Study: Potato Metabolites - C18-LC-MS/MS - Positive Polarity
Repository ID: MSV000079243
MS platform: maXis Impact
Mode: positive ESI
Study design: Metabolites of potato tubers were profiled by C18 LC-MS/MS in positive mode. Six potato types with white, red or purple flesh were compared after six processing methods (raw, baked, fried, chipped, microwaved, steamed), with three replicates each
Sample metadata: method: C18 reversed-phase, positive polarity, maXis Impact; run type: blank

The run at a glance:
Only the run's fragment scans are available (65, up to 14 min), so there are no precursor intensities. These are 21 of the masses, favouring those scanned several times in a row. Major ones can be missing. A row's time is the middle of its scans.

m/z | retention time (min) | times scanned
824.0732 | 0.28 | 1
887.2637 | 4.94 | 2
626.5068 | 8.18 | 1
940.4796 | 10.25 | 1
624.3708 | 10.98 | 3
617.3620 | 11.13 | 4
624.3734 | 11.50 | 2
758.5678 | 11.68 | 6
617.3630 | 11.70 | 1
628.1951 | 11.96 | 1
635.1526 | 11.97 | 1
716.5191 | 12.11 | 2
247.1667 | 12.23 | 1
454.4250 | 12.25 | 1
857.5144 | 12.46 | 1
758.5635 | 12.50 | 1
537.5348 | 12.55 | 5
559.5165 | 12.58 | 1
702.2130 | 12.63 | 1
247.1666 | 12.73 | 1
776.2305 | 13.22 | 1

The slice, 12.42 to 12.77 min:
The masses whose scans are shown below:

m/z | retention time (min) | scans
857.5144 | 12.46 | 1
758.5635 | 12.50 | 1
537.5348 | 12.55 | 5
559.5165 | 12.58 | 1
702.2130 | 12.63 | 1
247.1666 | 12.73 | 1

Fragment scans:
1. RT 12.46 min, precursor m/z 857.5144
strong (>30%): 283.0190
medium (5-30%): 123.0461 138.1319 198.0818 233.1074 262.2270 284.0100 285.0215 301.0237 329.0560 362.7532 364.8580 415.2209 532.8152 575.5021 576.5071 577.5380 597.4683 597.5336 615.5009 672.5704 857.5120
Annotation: Probably PI 34:2, C43H79O13P, as [M+Na]+.
Peak assignments:
- m/z 857.5120 C43H79NaO13P+ precursor
- m/z 577.5380 C41H69O+

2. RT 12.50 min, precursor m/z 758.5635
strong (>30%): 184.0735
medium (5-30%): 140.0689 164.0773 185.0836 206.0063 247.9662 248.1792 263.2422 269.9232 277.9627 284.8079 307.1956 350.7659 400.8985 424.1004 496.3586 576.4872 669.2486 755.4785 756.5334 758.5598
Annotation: Best ion formula, uncertain: C42H81NO8P+. This scan alone may not settle the call.
Peak assignments:
- m/z 758.5598 C42H81NO8P+ precursor
- m/z 496.3586 C28H51NO4P+
- m/z 206.0063 C2H9NO8P+
- m/z 185.0836 C12H11NO+•
- m/z 184.0735 C5H15NO4P+

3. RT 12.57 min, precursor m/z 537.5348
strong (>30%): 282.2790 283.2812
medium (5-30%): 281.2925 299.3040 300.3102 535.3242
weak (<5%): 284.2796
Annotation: Likely formula C34H68N2O2 ([M+H]+, ion C34H69N2O2+). This scan alone may not settle the call.
Peak assignments:
- m/z 299.3040 C18H39N2O+
- m/z 282.2790 C18H36NO+
Structure candidates for C34H68N2O2 [M+H]+, most likely first:
- 37% N-[2-(hexadecanoylamino)ethyl]hexadecanamide, CCCCCCCCCCCCCCCC(=O)NCCNC(=O)CCCCCCCCCCCCCCC
- 5% 2-hexyl-N-[2-(2-hexyldecanoylamino)ethyl]decanamide, CCCCCCCCC(CCCCCC)C(=O)NCCNC(=O)C(CCCCCC)CCCCCCCC
- 58% not listed

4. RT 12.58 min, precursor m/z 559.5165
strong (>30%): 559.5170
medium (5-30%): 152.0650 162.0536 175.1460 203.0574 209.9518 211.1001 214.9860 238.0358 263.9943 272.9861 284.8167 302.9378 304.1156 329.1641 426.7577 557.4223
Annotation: Appears at about the same time as scan 3, and the two masses fit one molecule, C34H68N2O2, as [M+H]+ there and [M+Na]+ here. So this ion is probably C34H68N2NaO2+.

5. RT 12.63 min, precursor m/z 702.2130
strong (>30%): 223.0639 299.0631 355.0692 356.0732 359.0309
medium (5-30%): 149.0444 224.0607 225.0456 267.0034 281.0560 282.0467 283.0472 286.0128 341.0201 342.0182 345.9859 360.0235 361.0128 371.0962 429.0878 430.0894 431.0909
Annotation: Likely siloxane background ion.

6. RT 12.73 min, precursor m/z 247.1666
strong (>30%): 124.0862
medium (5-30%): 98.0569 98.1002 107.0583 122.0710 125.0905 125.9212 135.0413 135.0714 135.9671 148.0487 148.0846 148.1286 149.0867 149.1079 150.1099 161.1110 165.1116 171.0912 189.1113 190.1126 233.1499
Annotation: Best ion formula, uncertain: C12H19N6+. This scan alone may not settle the call.
Peak assignments:
- m/z 233.1499 C11H17N6+
- m/z 149.1079 C9H13N2+
- m/z 124.0862 C6H10N3+
- m/z 122.0710 C6H8N3+

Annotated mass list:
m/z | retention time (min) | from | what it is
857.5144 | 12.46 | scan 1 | likely PI 34:2, C43H79O13P [M+Na]+
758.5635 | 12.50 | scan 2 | tentatively C42H81NO8P+
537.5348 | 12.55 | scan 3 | probably C34H68N2O2 [M+H]+
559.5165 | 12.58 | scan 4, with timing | probably [M+Na]+ of the molecule that gives 537.5348 (C34H68N2O2)
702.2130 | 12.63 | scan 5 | probably a siloxane background ion
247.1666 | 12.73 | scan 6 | tentatively C12H19N6+

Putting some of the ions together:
- At 12.55 min, 2 masses probably come from one molecule, C34H68N2O2: 537.5348 [M+H]+ and 559.5165 [M+Na]+.